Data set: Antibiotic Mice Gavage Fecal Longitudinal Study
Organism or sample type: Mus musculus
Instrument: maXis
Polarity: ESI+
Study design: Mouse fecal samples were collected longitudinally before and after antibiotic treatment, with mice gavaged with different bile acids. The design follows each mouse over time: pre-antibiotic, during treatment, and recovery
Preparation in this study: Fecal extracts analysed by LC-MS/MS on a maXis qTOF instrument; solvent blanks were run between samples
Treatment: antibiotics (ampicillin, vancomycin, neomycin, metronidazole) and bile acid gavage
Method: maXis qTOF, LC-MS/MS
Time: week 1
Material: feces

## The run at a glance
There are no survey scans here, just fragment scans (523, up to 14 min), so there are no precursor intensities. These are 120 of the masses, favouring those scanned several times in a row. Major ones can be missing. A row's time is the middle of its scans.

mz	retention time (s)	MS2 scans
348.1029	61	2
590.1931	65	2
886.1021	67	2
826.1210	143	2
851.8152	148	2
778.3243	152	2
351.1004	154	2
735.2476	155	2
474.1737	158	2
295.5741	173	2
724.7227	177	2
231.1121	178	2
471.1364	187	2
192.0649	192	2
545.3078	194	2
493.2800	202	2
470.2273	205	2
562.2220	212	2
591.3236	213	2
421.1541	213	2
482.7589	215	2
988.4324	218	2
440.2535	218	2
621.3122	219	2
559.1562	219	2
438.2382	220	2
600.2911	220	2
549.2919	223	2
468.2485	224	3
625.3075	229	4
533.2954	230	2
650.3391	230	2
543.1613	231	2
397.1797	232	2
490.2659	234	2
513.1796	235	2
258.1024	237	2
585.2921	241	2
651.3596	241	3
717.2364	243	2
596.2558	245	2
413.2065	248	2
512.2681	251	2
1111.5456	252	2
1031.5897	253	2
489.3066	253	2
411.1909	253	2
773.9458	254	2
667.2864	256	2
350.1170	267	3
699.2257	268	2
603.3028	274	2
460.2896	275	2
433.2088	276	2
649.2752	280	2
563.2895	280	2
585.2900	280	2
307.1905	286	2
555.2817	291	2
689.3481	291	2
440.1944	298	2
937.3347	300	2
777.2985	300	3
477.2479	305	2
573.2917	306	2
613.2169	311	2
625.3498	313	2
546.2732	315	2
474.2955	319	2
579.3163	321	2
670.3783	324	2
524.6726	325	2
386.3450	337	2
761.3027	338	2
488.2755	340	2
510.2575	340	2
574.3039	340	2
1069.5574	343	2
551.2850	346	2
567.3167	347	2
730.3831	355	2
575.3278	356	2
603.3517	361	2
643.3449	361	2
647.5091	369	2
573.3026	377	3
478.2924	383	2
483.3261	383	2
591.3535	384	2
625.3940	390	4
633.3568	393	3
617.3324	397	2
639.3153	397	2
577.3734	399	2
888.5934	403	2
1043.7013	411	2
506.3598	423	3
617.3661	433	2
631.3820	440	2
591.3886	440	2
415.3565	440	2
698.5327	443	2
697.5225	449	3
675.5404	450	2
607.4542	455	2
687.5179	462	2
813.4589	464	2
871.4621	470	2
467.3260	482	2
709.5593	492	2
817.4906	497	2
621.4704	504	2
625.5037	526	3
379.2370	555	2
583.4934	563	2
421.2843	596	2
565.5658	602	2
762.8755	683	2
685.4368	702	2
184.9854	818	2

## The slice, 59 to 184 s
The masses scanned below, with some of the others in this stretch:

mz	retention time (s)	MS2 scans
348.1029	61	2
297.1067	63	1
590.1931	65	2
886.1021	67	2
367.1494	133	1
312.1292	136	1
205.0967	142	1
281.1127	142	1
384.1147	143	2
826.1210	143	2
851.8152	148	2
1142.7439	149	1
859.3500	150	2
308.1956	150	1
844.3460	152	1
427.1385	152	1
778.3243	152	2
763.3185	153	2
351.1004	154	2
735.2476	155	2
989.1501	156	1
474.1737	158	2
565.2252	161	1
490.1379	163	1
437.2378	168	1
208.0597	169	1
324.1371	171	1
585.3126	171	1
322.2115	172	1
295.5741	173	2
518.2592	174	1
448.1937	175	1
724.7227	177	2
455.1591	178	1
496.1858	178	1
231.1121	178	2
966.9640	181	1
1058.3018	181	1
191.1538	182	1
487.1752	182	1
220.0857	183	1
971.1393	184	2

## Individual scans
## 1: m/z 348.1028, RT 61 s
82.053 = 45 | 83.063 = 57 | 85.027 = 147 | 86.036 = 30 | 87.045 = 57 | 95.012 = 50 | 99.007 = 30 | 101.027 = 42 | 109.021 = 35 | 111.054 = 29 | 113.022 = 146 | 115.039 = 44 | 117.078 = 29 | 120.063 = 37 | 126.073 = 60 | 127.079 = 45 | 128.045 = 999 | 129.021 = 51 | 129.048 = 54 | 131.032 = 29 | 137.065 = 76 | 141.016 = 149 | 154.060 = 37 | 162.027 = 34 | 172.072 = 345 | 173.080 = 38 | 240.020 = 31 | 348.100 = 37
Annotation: Likely Cc1ncc([N+](=O)[O-])n1CCOC1OC(C(=O)O)C(O)C(O)C1O or a close isomer (C12H17N3O9, [M+H]+). Estimated probability 0.74. Likely class: Organooxygen compounds.
Annotated peaks: m/z 348.100 C12H18N3O9+ precursor | m/z 172.072 C6H10N3O3+ | m/z 128.045 C4H6N3O2+ | m/z 115.039 C5H7O3+ | m/z 113.022 C5H5O3+ | m/z 95.012 C5H3O2+

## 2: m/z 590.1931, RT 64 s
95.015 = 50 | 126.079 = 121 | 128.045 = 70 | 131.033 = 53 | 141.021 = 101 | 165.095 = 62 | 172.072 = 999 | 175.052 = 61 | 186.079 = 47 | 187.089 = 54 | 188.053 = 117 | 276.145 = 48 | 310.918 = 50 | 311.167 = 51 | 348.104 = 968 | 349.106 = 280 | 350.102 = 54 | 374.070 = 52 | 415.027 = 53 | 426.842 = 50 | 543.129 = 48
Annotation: Ranked ion formulas (unconfirmed): C29H31F3N3O5S+, score 0.35. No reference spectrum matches.

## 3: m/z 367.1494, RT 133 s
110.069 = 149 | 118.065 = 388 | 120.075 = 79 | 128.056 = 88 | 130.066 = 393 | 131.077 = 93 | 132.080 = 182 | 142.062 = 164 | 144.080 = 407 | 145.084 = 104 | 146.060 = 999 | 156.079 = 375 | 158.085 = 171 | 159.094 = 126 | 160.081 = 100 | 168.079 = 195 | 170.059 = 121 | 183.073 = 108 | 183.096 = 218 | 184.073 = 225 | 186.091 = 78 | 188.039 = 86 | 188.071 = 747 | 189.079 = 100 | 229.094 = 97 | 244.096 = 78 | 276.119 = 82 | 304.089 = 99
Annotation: Likely 1-beta-D-Glucopyranosyl-L-tryptophan, NC(Cc1cn(C2OC(CO)C(O)C(O)C2O)c2ccccc12)C(=O)O or a close isomer (C17H22N2O7, [M+H]+). Estimated probability 0.82.
Chance of each structure for C17H22N2O7 [M+H]+: 1-beta-D-Glucopyranosyl-L-tryptophan, NC(Cc1cn(C2OC(CO)C(O)C(O)C2O)c2ccccc12)C(=O)O (0.33) | Tryptophan 2-C-mannoside, NC(Cc1c(C2OC(CO)C(O)C(O)C2O)[nH]c2ccccc12)C(=O)O (0.25) | NC(Cc1c[nH]c2ccccc12)C(=O)OC1C(O)OC(CO)C(O)C1O (0.05) | O=C(O)C(Cc1c[nH]c2ccccc12)NC1OC(CO)C(O)C(O)C1O (0.03) | other (0.34)
Annotated peaks: m/z 244.096 C14H14NO3+ | m/z 188.071 C11H10NO2+ | m/z 186.091 C12H12NO+ | m/z 168.079 C9H12O3+• | m/z 146.060 C9H8NO+ | m/z 144.080 C10H10N+ | m/z 130.066 C9H8N+ | m/z 118.065 C8H8N+

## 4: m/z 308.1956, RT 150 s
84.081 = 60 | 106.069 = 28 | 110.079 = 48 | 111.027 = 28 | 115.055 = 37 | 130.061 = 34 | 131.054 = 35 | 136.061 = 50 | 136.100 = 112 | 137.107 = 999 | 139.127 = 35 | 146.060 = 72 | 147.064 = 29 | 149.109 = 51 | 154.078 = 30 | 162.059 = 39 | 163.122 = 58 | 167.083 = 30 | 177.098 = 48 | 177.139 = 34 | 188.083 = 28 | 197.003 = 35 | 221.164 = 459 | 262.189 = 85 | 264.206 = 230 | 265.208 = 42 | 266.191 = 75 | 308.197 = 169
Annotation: Ion C16H26N3O3+, likely [M+H]+ of C16H25N3O3; structure open. A better scan would help confirm this. Estimated probability 0.84.
Annotated peaks: m/z 308.197 C16H26N3O3+ precursor | m/z 264.206 C15H26N3O+ loss of CO2 | m/z 221.164 C13H21N2O+ loss of C3H5NO2 | m/z 146.060 C9H8NO+ | m/z 137.107 C8H13N2+ | m/z 136.100 C8H12N2+• | m/z 84.081 C5H10N+

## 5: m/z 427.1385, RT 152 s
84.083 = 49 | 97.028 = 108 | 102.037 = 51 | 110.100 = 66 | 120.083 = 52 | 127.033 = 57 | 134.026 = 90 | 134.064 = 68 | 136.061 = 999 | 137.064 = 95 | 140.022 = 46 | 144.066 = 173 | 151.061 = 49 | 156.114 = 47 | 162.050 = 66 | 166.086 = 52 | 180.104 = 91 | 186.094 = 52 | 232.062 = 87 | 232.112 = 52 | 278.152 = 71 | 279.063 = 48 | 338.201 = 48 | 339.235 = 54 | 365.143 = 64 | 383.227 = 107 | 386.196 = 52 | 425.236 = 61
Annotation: Ion formula probably C16H23N6O6S+. Estimated probability 0.56.
Chance of each structure for C16H22N6O6S [M+H]+: CC(=O)N(CC1OC(n2cnc3c(N)ncnc32)C(O)C1O)C(CCS)C(=O)O (0.06) | CC(=O)NC(CCSCC1OC(n2cnc3c(N)ncnc32)C(O)C1O)C(=O)O (in silico) (0.05) | other (0.89)
Annotated peaks: m/z 365.143 C16H21N4O6+ loss of H2N2S | m/z 232.112 C9H18N3O2S+ | m/z 186.094 C9H16NOS+ | m/z 166.086 C9H12NO2+ | m/z 156.114 C7H14N3O+ | m/z 144.066 C6H10NO3+ | m/z 136.061 C5H6N5+ | m/z 134.064 C5H12NOS+ | m/z 134.026 C4H8NO2S+ | m/z 102.037 C4H8NS+ | m/z 97.028 C5H5O2+

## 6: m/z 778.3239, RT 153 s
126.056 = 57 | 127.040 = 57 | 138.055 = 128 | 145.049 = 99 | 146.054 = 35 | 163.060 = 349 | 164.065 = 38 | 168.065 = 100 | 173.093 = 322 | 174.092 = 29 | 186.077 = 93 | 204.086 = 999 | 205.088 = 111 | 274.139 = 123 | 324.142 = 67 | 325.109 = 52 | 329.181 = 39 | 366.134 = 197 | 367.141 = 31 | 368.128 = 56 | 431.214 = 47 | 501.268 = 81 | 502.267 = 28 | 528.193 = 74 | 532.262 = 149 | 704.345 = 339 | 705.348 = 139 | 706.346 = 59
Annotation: Small ions: 138.055 C7H8NO2+, 127.040 C6H7O3+, 126.056 C6H8NO2+. Formula: undetermined. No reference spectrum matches.

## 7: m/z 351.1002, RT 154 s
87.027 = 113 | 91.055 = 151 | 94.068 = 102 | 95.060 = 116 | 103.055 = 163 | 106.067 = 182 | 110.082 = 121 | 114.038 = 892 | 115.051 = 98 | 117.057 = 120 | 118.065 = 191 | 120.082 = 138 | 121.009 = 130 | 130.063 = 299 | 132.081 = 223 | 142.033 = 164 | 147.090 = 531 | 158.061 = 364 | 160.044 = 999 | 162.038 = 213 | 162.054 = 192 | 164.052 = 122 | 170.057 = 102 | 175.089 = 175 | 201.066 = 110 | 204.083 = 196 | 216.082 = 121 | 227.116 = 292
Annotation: Ion formula probably C16H19N2O5S+. Estimated probability 0.84.
Annotated peaks: m/z 227.116 C14H15N2O+ | m/z 204.083 C12H14NS+ | m/z 201.066 C11H9N2O2+ | m/z 170.057 C8H10O4+• | m/z 164.052 C9H10NS+ | m/z 162.054 C9H8NO2+ | m/z 162.038 C9H8NS+ | m/z 132.081 C9H10N+ | m/z 118.065 C8H8N+ | m/z 117.057 C8H7N+• | m/z 114.038 C5H8NS+ | m/z 95.060 C5H7N2+ | m/z 91.055 C7H7+ | m/z 87.027 C4H7S+

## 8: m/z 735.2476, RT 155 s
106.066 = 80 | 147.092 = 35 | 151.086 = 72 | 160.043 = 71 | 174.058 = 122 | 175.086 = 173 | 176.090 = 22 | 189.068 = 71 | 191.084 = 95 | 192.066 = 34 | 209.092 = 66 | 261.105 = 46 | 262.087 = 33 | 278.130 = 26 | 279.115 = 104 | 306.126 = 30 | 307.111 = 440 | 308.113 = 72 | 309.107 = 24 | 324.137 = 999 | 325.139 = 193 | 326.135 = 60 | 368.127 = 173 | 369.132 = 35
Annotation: Ion formula probably C32H43N6O10S2+. Estimated probability 0.89. Likely class: Carboxylic acids and derivatives.
Annotated peaks: m/z 209.092 C10H13N2O3+ | m/z 175.086 C10H11N2O+ | m/z 174.058 C7H12NO2S+ | m/z 160.043 C6H10NO2S+ | m/z 151.086 C8H11N2O+

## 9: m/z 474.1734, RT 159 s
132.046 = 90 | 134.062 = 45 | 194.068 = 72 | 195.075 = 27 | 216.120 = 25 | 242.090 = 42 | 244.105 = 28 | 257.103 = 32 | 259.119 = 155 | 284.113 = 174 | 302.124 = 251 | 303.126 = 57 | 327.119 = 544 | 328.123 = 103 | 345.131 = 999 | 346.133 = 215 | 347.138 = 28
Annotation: Likely Folinic acid, Nc1nc(=O)c2c([nH]1)NCC(CNc1ccc(C(=O)NC(CCC(=O)O)C(=O)O)cc1)N2C=O (C20H23N7O7, [M+H]+). Estimated probability 0.75. Likely class: Carboxylic acids and derivatives.
Chance of each structure for C20H23N7O7 [M+H]+: Folinic acid, Nc1nc(=O)c2c([nH]1)NCC(CNc1ccc(C(=O)NC(CCC(=O)O)C(=O)O)cc1)N2C=O (0.75) | CN1C(=O)c2nc(N)nc(=O)n2CC1CNc1ccc(C(=O)NC(CCC(=O)O)C(=O)O)cc1 (0.05) | 10-Formyltetrahydrofolate, Nc1nc2c(c(=O)[nH]1)NC(CN(C=O)c1ccc(C(=O)NC(CCC(=O)O)C(=O)O)cc1)CN2 (0.03) | other (0.17)
Annotated peaks: m/z 345.131 C15H17N6O4+ | m/z 259.119 C13H15N4O2+ | m/z 194.068 C7H8N5O2+ (*C1CNc2[nH]c(N)nc(=O)c2N1C=O)

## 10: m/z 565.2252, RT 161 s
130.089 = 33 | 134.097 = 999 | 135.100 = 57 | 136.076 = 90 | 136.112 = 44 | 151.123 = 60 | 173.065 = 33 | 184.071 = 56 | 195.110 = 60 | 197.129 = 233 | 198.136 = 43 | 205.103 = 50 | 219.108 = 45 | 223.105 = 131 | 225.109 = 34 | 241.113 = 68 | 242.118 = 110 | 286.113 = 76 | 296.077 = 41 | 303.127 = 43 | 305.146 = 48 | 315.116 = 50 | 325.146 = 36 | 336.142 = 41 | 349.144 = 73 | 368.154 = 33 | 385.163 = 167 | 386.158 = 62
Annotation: Neutral losses: C6H12O6 to 385.163. Small ions: 151.123 C9H15N2+, 136.076 C8H10NO+, 134.097 C9H12N+. Formula: undetermined. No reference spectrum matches.

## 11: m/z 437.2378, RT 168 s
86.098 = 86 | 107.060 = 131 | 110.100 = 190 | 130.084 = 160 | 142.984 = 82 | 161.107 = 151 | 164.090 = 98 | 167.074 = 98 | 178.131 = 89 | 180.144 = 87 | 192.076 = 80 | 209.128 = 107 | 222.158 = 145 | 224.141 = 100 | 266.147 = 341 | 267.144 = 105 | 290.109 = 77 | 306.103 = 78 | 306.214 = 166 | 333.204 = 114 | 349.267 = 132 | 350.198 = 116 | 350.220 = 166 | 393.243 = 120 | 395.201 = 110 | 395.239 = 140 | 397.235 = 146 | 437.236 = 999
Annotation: Small ions: 161.107 C10H13N2+, 107.060 C6H7N2+. Formula: undetermined. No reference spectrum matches.

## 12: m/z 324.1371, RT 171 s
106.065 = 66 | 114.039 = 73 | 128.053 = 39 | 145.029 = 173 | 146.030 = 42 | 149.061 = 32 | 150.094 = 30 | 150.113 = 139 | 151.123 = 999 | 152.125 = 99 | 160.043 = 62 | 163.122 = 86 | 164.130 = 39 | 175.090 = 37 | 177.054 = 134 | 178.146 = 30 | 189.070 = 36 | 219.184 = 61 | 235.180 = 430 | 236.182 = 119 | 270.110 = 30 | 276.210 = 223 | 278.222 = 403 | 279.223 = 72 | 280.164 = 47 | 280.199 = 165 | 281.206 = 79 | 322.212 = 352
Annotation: Ion formula probably C15H22N3O3S+. Much of the strong signal is not assigned to this ion.

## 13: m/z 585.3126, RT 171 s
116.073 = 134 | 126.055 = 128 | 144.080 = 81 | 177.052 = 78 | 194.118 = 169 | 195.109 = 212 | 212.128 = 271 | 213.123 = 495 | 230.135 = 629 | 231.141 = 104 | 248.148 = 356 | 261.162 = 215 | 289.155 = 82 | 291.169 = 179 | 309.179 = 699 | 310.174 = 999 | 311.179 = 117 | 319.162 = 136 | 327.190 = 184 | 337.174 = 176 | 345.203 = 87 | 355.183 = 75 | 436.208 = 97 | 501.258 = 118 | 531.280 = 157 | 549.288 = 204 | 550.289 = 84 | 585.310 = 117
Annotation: Ion C27H45N4O10+, likely [M+H]+ of C27H44N4O10; structure open. Estimated probability 0.83.
Chance of each structure for C27H44N4O10 [M+H]+: CC(C)CC(NCC(=O)C(O)C(O)C(O)CO)C(=O)N1CCCC1C(=O)N1CCCC1C(=O)N1CCCC1C(=O)O (in silico) (0.11) | CCC(C)C(NCC(=O)C(O)C(O)C(O)CO)C(=O)N1CCCC1C(=O)N1CCCC1C(=O)N1CCCC1C(=O)O (in silico) (0.03) | other (0.86)
Annotated peaks: m/z 585.310 C27H45N4O10+ precursor | m/z 531.280 C27H39N4O7+ loss of 3 H2O | m/z 436.208 C21H30N3O7+ | m/z 345.203 C16H29N2O6+ | m/z 337.174 C17H25N2O5+ | m/z 327.190 C16H27N2O5+ | m/z 319.162 C12H23N4O6+ | m/z 310.174 C15H24N3O4+ | m/z 309.179 C16H25N2O4+ | m/z 291.169 C16H23N2O3+ | m/z 289.155 C16H21N2O3+ | m/z 261.162 C20H21+ | m/z 213.123 C10H17N2O3+ | m/z 212.128 C11H18NO3+ | m/z 195.109 C5H15N4O4+ | m/z 194.118 C11H16NO2+ | m/z 144.080 C10H10N+ | m/z 126.055 C6H8NO2+

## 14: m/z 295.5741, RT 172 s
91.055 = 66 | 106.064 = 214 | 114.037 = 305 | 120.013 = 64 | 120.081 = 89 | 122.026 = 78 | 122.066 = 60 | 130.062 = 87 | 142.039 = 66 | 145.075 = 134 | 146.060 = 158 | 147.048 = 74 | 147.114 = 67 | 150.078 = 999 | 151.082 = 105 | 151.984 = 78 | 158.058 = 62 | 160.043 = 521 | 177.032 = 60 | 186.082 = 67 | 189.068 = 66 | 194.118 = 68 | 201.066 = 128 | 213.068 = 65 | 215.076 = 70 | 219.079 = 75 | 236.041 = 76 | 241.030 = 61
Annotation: Small ions: 91.055 C7H7+. Formula: undetermined. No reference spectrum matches.

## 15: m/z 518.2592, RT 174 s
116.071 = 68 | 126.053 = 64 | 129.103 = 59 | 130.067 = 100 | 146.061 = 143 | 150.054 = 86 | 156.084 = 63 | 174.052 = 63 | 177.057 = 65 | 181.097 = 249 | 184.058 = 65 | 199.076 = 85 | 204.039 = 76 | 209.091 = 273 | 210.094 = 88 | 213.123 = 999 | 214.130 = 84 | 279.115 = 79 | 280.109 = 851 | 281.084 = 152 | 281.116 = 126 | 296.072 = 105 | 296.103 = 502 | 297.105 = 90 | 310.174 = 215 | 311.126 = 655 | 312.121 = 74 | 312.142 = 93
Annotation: Small ions: 129.103 C6H13N2O+, 116.071 C5H10NO2+. Formula: undetermined. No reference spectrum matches.

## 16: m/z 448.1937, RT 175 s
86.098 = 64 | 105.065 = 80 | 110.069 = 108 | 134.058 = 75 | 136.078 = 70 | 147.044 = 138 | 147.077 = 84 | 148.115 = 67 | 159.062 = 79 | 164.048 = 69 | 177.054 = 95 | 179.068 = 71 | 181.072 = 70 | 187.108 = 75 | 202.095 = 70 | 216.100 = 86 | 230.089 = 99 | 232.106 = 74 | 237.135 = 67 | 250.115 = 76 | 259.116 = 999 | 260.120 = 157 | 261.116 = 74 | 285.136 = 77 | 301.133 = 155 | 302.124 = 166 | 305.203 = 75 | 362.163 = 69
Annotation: Tentatively NC1=NC2NCC(CNc3ccc(C(=O)NC(CCC(=O)O)C(=O)O)cc3)NC2C(=O)N1 (C19H25N7O6, [M+H]+). A better scan would help confirm this. Estimated probability 0.54.
Chance of each structure for C19H25N7O6 [M+H]+: NC1=NC2NCC(CNc3ccc(C(=O)NC(CCC(=O)O)C(=O)O)cc3)NC2C(=O)N1 (0.54) | other (0.46)
Annotated peaks: m/z 302.124 C14H16N5O3+ | m/z 301.133 C18H15N5+• | m/z 259.116 C12H19O6+ | m/z 250.115 C7H16N5O5+ | m/z 237.135 C11H17N4O2+ | m/z 230.089 C7H12N5O4+ | m/z 216.100 C9H10N7+ | m/z 187.108 C8H15N2O3+ | m/z 181.072 C7H9N4O2+ | m/z 179.068 C6H7N6O+ | m/z 177.054 C10H9O3+ | m/z 147.044 C9H7O2+ | m/z 105.065 C3H9N2O2+

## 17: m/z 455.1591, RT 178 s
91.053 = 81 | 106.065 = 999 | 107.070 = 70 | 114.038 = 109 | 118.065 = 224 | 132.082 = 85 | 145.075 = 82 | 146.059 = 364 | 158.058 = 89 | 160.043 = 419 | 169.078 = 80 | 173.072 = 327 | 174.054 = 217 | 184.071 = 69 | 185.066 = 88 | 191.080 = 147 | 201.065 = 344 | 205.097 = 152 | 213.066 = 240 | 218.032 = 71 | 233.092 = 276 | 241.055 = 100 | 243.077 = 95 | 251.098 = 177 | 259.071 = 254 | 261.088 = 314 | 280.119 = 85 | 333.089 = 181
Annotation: Ion C19H27N4O7S+, likely [M+H]+ of C19H26N4O7S; structure open. Estimated probability 0.79.
Chance of each structure for C19H26N4O7S [M+H]+: CC1(C)SC(C(NC(=O)C(N)c2ccccc2)C(=O)NC(CO)C(=O)O)NC1C(=O)O (in silico) (0.15) | other (0.85)
Annotated peaks: m/z 333.089 C16H17N2O4S+ | m/z 280.119 C14H18NO5+ | m/z 251.098 C7H15N4O6+ | m/z 233.092 C12H13N2O3+ | m/z 218.032 C4H12NO7S+ | m/z 205.097 C11H13N2O2+ | m/z 191.080 C10H11N2O2+ | m/z 184.071 C7H10N3O3+ | m/z 174.054 C10H8NO2+ | m/z 173.072 C10H9N2O+ | m/z 169.078 C8H13N2S+ | m/z 160.043 C6H10NO2S+ | m/z 146.059 C7H6N4+• | m/z 145.075 C9H9N2+ | m/z 118.065 C8H8N+ | m/z 114.038 C5H8NS+ | m/z 106.065 C7H8N+ | m/z 91.053 C7H7+

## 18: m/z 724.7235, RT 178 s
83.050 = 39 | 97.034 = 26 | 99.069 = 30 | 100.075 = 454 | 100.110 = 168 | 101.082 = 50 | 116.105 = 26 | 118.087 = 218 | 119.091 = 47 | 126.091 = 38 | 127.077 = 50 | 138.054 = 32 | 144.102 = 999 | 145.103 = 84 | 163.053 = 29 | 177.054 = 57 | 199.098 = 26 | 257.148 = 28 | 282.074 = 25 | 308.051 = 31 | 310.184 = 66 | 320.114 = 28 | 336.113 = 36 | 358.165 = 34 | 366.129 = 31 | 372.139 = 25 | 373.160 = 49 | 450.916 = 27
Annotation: Small ions: 144.102 C7H14NO2+, 118.087 C5H12NO2+. Formula: undetermined. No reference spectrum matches.

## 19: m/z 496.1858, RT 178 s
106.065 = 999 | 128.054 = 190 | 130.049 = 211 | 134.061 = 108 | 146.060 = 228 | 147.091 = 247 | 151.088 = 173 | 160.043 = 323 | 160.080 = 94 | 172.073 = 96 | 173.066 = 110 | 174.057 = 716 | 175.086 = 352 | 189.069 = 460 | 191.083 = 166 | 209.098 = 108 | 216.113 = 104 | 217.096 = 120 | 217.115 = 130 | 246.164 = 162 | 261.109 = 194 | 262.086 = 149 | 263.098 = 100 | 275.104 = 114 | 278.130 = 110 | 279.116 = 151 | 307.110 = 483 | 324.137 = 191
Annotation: Ion formula probably C21H30N5O7S+. Estimated probability 0.56.
Chance of each structure for C21H29N5O7S [M+H]+: CC1(C)SC(C(NC(=O)C(N)c2ccccc2)C(=O)NC(CCC(N)=O)C(=O)O)NC1C(=O)O (in silico) (0.11) | other (0.89)
Annotated peaks: m/z 324.137 C15H22N3O3S+ | m/z 307.110 C15H19N2O3S+ | m/z 279.116 C14H19N2O2S+ | m/z 275.104 C14H15N2O4+ | m/z 263.098 C8H15N4O6+ | m/z 261.109 C10H17N2O6+ | m/z 246.164 C11H24N3OS+ | m/z 217.096 C12H13N2O2+ | m/z 216.113 C12H14N3O+ | m/z 209.098 C12H17OS+ | m/z 175.086 C10H11N2O+ | m/z 173.066 C5H9N4O3+ | m/z 160.043 C6H10NO2S+ | m/z 147.091 C9H11N2+ | m/z 146.060 C9H8NO+ | m/z 130.049 C5H8NO3+ | m/z 106.065 C7H8N+

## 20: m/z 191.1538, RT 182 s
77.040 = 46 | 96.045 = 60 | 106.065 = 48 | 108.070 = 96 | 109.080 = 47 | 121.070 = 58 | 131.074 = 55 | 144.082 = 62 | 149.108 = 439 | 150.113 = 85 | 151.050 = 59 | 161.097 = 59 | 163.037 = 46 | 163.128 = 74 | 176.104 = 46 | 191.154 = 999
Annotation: Ion formula probably C12H19N2+.

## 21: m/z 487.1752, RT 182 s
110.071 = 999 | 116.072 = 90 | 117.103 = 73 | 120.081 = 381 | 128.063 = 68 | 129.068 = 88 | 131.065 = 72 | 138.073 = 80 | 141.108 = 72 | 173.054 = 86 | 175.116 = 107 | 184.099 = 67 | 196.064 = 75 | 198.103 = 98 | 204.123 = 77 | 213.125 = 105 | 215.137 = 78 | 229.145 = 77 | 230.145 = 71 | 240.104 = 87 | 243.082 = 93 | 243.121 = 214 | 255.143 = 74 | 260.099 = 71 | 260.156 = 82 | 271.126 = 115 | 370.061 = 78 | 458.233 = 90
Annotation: Small ions: 120.081 C8H10N+, 117.103 C5H13N2O+. Formula: undetermined. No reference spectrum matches.

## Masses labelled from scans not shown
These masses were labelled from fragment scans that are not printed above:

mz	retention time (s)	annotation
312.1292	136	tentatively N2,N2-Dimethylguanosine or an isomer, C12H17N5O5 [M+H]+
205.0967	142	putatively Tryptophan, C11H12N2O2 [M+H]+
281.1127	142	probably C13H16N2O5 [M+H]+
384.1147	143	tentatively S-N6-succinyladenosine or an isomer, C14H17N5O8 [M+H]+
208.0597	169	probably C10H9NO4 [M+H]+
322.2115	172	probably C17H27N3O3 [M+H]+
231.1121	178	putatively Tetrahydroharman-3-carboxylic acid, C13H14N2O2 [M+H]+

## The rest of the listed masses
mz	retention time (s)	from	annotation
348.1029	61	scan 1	likely Cc1ncc([N+](=O)[O-])n1CCOC1OC(C(=O)O)C(O)C(O)C1O or an isomer, C12H17N3O9 [M+H]+
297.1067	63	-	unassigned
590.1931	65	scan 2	unassigned
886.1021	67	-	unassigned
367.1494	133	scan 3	likely 1-beta-D-Glucopyranosyl-L-tryptophan or an isomer, C17H22N2O7 [M+H]+
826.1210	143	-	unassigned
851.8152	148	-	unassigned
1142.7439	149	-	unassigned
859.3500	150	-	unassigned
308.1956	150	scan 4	probably C16H25N3O3 [M+H]+
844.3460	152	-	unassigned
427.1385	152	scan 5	tentatively C16H23N6O6S+
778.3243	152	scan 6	unassigned
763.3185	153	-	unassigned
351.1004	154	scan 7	tentatively C16H19N2O5S+
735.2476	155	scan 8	tentatively C32H43N6O10S2+
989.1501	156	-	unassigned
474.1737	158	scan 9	likely Folinic acid, C20H23N7O7 [M+H]+
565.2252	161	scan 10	unassigned
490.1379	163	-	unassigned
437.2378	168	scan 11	unassigned
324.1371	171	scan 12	tentatively C15H22N3O3S+ (the spectrum may be mixed)
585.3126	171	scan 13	probably C27H44N4O10 [M+H]+
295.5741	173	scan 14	unassigned
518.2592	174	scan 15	unassigned
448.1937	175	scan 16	tentatively NC1=NC2NCC(CNc3ccc(C(=O)NC(CCC(=O)O)C(=O)O)cc3)NC2C(=O)N1, C19H25N7O6 [M+H]+
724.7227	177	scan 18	unassigned
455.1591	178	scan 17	probably C19H26N4O7S [M+H]+
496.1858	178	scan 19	tentatively C21H30N5O7S+
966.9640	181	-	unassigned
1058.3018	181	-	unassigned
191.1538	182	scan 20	tentatively C12H19N2+
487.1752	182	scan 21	unassigned
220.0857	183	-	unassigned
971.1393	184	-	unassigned